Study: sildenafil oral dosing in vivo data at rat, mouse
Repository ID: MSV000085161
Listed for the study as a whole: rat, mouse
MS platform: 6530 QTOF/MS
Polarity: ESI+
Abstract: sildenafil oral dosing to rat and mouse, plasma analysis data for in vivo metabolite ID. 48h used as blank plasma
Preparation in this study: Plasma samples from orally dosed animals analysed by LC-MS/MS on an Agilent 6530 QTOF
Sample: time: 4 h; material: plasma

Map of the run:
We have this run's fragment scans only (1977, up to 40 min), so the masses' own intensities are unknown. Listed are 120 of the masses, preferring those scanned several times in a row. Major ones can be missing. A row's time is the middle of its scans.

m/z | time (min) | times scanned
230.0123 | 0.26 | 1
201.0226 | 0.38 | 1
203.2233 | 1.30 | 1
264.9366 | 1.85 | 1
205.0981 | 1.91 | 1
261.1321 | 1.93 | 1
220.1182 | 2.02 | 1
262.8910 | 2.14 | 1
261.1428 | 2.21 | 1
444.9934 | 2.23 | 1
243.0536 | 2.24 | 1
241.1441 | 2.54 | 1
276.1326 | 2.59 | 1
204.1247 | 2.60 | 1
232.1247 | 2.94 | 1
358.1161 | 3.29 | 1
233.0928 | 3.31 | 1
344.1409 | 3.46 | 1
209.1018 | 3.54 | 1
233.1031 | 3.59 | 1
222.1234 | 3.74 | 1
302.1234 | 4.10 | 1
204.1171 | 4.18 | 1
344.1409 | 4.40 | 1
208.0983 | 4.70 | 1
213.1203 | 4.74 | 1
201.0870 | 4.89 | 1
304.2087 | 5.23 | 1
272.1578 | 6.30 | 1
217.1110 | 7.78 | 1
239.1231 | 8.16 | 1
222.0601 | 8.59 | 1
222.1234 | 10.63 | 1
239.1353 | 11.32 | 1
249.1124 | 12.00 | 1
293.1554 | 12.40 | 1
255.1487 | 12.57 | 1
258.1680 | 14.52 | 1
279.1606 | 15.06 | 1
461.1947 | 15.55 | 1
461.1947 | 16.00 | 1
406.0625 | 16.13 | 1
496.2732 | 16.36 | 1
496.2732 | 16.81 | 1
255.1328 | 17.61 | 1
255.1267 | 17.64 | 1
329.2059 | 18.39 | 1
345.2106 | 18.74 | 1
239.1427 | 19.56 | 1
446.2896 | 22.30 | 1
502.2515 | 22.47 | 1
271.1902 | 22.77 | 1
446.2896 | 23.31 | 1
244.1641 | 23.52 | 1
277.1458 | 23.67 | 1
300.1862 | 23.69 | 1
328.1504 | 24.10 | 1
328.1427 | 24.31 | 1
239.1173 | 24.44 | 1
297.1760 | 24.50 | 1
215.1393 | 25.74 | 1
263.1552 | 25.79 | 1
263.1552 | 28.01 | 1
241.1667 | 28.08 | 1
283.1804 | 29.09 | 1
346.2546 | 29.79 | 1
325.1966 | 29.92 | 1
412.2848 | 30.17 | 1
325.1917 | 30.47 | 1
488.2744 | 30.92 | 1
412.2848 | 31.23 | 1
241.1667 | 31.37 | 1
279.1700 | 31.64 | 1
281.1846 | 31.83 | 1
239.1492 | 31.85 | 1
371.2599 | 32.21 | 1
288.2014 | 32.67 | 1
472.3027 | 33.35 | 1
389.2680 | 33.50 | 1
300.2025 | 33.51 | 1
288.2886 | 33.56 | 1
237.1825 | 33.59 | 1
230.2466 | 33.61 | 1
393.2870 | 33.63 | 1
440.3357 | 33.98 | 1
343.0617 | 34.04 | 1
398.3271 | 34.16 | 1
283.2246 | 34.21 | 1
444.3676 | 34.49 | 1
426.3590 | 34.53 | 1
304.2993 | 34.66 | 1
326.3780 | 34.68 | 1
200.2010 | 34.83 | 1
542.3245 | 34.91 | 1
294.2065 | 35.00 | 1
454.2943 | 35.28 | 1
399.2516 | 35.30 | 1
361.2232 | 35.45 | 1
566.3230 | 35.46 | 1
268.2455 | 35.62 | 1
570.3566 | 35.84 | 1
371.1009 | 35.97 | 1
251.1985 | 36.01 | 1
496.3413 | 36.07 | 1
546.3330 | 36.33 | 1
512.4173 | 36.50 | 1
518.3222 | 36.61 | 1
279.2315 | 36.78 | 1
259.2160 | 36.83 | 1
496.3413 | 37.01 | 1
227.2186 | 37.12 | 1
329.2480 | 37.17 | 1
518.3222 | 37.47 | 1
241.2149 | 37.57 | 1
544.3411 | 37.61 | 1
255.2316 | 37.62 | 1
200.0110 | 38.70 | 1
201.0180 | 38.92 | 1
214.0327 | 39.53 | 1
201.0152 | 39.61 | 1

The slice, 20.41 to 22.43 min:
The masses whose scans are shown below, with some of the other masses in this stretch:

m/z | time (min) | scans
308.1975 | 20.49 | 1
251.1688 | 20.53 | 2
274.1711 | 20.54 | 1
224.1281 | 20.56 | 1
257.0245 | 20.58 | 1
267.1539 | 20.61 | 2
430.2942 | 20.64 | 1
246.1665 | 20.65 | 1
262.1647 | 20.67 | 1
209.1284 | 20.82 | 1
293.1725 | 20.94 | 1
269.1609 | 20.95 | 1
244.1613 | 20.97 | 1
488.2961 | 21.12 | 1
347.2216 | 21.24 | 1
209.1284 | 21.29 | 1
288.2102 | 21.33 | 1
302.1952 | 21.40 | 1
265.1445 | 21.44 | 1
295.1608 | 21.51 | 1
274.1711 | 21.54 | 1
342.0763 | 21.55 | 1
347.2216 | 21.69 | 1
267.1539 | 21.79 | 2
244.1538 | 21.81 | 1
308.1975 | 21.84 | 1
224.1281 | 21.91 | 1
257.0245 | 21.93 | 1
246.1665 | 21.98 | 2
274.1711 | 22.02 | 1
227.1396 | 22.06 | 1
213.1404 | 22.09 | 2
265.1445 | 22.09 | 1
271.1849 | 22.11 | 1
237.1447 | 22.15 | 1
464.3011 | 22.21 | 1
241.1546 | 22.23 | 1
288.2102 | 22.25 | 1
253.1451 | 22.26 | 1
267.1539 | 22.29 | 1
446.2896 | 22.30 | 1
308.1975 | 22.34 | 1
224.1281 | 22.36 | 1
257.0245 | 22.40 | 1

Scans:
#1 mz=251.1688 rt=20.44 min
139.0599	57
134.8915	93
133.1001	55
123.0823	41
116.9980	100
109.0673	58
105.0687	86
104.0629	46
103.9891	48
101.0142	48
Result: Formula: undetermined. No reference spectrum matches.

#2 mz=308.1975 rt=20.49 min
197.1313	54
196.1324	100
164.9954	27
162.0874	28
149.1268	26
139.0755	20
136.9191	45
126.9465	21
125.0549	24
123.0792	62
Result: Candidate ion formulas, none certain: C16H26N3O3+ 0.11. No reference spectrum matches.

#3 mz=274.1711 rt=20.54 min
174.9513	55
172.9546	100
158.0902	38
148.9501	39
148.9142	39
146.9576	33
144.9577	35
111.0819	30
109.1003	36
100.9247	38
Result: Formula: undetermined. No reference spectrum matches.

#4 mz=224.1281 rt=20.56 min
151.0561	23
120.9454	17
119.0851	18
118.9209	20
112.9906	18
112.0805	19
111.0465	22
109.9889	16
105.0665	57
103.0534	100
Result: Tentative composition C12H18NO3+. Much of the strong signal is not assigned to this ion.

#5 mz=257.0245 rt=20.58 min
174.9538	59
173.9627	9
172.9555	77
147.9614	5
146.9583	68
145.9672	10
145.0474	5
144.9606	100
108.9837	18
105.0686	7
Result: Reads as inorganic or metal-containing ion. (p = 0.80)

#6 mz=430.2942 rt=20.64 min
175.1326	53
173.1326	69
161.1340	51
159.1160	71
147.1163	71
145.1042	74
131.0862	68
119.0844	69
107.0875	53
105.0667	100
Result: Tentative composition C26H40NO4+. Much of the strong signal is not assigned to this ion.

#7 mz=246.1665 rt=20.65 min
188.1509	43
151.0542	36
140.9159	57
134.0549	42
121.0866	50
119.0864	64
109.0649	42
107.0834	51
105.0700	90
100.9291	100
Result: By mass alone: 121.0866 C5H13O3+. Formula: undetermined. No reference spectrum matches.

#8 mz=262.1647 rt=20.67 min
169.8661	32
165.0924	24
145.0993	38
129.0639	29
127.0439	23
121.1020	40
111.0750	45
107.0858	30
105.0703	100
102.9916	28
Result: Peaks explained: 121.1020 C9H13+, 107.0858 C8H11+, 105.0703 C8H9+. Tentative composition C12H24NO5+. Much of the strong signal is not assigned to this ion.

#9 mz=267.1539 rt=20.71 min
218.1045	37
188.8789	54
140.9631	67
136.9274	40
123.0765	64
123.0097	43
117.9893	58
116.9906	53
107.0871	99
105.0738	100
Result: Formula: undetermined. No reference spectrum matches.

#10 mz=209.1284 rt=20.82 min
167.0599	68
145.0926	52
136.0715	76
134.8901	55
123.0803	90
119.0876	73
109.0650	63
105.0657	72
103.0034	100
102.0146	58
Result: Fragment formulas: 109.0650 C7H9O+, 105.0657 C3H9N2O2+. Tentative composition C11H17N2O2+. Much of the strong signal is not assigned to this ion.

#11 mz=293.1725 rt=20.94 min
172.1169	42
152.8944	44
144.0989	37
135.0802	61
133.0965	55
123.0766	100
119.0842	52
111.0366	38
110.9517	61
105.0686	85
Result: By mass alone: 133.0965 C5H13N2O2+. Formula: undetermined. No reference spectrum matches.

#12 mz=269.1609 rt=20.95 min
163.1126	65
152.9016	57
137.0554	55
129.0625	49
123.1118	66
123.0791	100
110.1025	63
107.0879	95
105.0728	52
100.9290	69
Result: Formula: undetermined. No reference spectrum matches.

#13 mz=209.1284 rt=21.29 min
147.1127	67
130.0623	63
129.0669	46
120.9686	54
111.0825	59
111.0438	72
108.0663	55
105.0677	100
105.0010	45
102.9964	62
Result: Tentative composition C11H17N2O2+. Much of the strong signal is not assigned to this ion.

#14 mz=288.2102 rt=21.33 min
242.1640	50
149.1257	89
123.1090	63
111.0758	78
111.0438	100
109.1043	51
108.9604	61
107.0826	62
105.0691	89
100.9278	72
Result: Formula: undetermined. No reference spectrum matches.

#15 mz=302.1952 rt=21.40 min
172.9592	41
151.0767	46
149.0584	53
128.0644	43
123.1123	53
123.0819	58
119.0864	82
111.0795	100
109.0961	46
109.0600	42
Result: By mass alone: 119.0864 C9H11+. Formula: undetermined. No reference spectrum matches.

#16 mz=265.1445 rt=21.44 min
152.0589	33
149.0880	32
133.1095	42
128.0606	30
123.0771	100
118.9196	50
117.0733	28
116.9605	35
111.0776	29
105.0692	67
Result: Ion C15H21O4+, likely [M+H]+ of C15H20O4; structure open. Much of the strong signal is not assigned to this ion.

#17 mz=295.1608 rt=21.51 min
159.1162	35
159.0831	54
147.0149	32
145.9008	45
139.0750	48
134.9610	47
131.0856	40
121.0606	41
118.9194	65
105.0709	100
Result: Formula: undetermined. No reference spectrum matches.

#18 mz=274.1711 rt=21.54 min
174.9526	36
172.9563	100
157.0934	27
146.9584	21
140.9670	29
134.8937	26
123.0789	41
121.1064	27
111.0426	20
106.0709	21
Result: Formula: undetermined. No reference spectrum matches.

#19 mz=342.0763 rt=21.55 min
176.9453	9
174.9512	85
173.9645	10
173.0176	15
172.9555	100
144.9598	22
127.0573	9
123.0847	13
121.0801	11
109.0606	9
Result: Tentative composition C15H18Cl2N3O2+. Much of the strong signal is not assigned to this ion.

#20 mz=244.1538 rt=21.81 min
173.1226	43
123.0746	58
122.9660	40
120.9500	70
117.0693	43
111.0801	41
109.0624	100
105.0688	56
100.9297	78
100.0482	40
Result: Assigned product ions: 117.0693 C9H9+, 111.0801 C7H11O+, 105.0688 C8H9+. Tentative composition C12H22NO4+. Much of the strong signal is not assigned to this ion.

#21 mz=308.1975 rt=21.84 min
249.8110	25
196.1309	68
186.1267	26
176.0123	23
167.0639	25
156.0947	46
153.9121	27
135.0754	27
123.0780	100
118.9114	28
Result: Formula: undetermined. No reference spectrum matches.

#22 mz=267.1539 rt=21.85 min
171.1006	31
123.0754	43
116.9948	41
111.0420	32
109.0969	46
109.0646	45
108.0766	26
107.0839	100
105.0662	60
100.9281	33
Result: Formula: undetermined. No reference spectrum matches.

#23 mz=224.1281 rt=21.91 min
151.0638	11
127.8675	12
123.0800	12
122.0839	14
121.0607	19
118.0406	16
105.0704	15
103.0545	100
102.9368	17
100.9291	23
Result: The ion is C12H18NO3+. (p = 0.96)

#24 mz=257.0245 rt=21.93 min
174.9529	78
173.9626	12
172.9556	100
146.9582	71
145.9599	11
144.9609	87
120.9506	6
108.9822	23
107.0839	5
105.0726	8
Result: Reads as inorganic or metal-containing ion. (p = 0.80)

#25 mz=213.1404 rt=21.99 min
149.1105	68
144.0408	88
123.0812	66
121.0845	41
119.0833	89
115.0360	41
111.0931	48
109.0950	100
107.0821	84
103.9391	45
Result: Formula: undetermined. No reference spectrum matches.

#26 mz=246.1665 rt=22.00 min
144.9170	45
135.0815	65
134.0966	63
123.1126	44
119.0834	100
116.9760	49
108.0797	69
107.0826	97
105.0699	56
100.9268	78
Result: Formula: undetermined. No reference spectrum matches.

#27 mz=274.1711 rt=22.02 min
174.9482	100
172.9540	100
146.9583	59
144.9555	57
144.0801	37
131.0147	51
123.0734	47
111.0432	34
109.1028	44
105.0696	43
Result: Formula: undetermined. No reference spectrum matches.

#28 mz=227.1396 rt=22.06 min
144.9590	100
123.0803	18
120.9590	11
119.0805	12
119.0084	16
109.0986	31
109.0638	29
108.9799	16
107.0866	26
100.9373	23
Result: Tentative composition C11H19N2O3+. This ion alone may not settle the call. Much of the strong signal is not assigned to this ion.

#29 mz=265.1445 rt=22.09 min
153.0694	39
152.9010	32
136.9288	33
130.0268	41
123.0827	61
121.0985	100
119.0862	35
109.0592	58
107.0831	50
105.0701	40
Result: Neutral losses: C6H10O4 to 119.0862. Tentative composition C15H21O4+. Much of the strong signal is not assigned to this ion.

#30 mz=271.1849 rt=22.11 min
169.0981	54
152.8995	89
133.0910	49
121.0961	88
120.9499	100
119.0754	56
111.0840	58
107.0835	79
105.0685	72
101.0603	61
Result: By mass alone: 121.0961 C4H13N2O2+. Formula: undetermined. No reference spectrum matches.

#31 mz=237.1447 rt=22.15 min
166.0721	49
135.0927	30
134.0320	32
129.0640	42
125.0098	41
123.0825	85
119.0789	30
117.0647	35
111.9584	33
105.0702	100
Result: By mass alone: 117.0647 C4H9N2O2+. Formula: undetermined. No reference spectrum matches.

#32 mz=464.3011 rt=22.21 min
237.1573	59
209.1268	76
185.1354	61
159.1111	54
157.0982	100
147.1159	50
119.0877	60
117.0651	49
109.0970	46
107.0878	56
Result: The ion is C26H42NO6+. A better scan would help confirm this. Much of the strong signal is not assigned to this ion.

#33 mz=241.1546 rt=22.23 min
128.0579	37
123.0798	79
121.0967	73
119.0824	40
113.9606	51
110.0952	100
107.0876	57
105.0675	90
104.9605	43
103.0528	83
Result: Assigned product ions: 121.0967 C4H13N2O2+, 119.0824 C4H11N2O2+, 110.0952 C7H12N+. Tentative composition C12H21N2O3+. Much of the strong signal is not assigned to this ion.

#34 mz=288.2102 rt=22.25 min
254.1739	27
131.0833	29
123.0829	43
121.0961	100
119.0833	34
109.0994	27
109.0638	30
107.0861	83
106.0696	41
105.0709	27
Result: By mass alone: 105.0709 C8H9+. Formula: undetermined. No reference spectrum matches.

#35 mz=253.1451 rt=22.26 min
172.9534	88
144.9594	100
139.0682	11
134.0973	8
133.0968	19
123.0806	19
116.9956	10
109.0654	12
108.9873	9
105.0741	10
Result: By mass alone: 109.0654 C7H9O+. Formula: undetermined. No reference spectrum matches.

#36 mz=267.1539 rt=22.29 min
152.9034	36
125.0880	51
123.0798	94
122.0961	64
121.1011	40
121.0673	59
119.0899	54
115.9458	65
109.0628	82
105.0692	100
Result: By mass alone: 122.0961 C8H12N+, 121.1011 C9H13+. Formula: undetermined. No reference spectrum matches.

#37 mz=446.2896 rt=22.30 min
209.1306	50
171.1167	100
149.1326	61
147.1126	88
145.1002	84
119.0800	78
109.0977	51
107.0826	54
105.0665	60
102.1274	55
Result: The ion is C26H40NO5+. A better scan would help confirm this.

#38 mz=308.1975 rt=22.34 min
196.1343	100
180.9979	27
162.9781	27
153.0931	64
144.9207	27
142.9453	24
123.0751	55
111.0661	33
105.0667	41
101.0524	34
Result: Peaks explained: 196.1343 C11H18NO2+, 105.0667 C3H9N2O2+. Tentative composition C16H26N3O3+. Much of the strong signal is not assigned to this ion.

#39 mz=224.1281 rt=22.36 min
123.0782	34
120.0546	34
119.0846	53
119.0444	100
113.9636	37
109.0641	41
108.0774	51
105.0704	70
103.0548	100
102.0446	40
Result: Tentative composition C12H18NO3+. Much of the strong signal is not assigned to this ion.

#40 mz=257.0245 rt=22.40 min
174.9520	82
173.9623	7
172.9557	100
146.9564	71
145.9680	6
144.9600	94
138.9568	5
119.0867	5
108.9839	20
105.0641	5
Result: Reads as inorganic or metal-containing ion. (p = 0.80)

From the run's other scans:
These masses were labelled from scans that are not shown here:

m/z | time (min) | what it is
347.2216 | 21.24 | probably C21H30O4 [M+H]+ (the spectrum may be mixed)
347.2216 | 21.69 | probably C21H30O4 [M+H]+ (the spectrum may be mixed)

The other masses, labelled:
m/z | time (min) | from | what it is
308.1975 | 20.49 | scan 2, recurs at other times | unknown (perhaps background, or a peak's tail)
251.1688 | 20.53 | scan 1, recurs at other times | unknown (perhaps background, or a peak's tail)
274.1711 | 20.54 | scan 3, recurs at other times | unknown (perhaps background, or a peak's tail)
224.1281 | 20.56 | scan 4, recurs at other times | tentatively C12H18NO3+ (the spectrum may be mixed) (perhaps background, or a peak's tail)
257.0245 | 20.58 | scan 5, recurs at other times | probably an inorganic or metal-containing ion (perhaps background, or a peak's tail)
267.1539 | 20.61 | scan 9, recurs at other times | unknown (perhaps background, or a peak's tail)
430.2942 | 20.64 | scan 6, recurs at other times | tentatively C26H40NO4+ (the spectrum may be mixed) (perhaps background, or a peak's tail)
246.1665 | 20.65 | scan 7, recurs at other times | unknown (perhaps background, or a peak's tail)
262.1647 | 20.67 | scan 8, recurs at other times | tentatively C12H24NO5+ (the spectrum may be mixed) (perhaps background, or a peak's tail)
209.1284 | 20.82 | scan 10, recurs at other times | tentatively C11H17N2O2+ (the spectrum may be mixed) (perhaps background, or a peak's tail)
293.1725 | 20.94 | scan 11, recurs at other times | unknown (perhaps background, or a peak's tail)
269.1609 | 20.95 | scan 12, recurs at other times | unknown (perhaps background, or a peak's tail)
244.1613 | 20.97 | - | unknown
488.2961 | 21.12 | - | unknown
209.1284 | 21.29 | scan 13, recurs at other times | tentatively C11H17N2O2+ (the spectrum may be mixed) (perhaps background, or a peak's tail)
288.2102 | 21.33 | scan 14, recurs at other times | unknown (perhaps background, or a peak's tail)
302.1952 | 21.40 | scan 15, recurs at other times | unknown (perhaps background, or a peak's tail)
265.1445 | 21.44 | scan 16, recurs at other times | probably C15H20O4 [M+H]+ (the spectrum may be mixed) (perhaps background, or a peak's tail)
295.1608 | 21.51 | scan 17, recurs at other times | unknown (perhaps background, or a peak's tail)
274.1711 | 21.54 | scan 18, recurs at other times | unknown (perhaps background, or a peak's tail)
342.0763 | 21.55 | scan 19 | tentatively C15H18Cl2N3O2+ (the spectrum may be mixed)
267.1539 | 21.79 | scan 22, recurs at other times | unknown (perhaps background, or a peak's tail)
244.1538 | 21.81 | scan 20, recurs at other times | tentatively C12H22NO4+ (the spectrum may be mixed) (perhaps background, or a peak's tail)
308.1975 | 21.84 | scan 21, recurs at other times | unknown (perhaps background, or a peak's tail)
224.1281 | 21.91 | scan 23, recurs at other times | C12H18NO3+ (perhaps background, or a peak's tail)
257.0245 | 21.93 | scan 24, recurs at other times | probably an inorganic or metal-containing ion (perhaps background, or a peak's tail)
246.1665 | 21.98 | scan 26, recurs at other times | unknown (perhaps background, or a peak's tail)
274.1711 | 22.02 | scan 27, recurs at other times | unknown (perhaps background, or a peak's tail)
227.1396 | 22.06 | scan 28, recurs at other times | tentatively C11H19N2O3+ (the spectrum may be mixed) (perhaps background, or a peak's tail)
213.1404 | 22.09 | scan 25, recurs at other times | unknown (perhaps background, or a peak's tail)
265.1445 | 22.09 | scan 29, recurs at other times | tentatively C15H21O4+ (the spectrum may be mixed) (perhaps background, or a peak's tail)
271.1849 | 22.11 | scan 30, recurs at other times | unknown (perhaps background, or a peak's tail)
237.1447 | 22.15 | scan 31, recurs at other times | unknown (perhaps background, or a peak's tail)
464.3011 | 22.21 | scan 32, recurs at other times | probably C26H42NO6+ (the spectrum may be mixed) (perhaps background, or a peak's tail)
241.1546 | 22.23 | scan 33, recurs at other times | tentatively C12H21N2O3+ (the spectrum may be mixed) (perhaps background, or a peak's tail)
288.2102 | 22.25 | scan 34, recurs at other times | unknown (perhaps background, or a peak's tail)
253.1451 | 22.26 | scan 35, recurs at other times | unknown (perhaps background, or a peak's tail)
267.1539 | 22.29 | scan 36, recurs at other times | unknown (perhaps background, or a peak's tail)
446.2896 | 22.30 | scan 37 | probably C26H40NO5+
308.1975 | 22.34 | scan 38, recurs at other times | tentatively C16H26N3O3+ (the spectrum may be mixed) (perhaps background, or a peak's tail)
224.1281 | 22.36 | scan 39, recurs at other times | tentatively C12H18NO3+ (the spectrum may be mixed) (perhaps background, or a peak's tail)
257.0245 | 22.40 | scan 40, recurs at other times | probably an inorganic or metal-containing ion (perhaps background, or a peak's tail)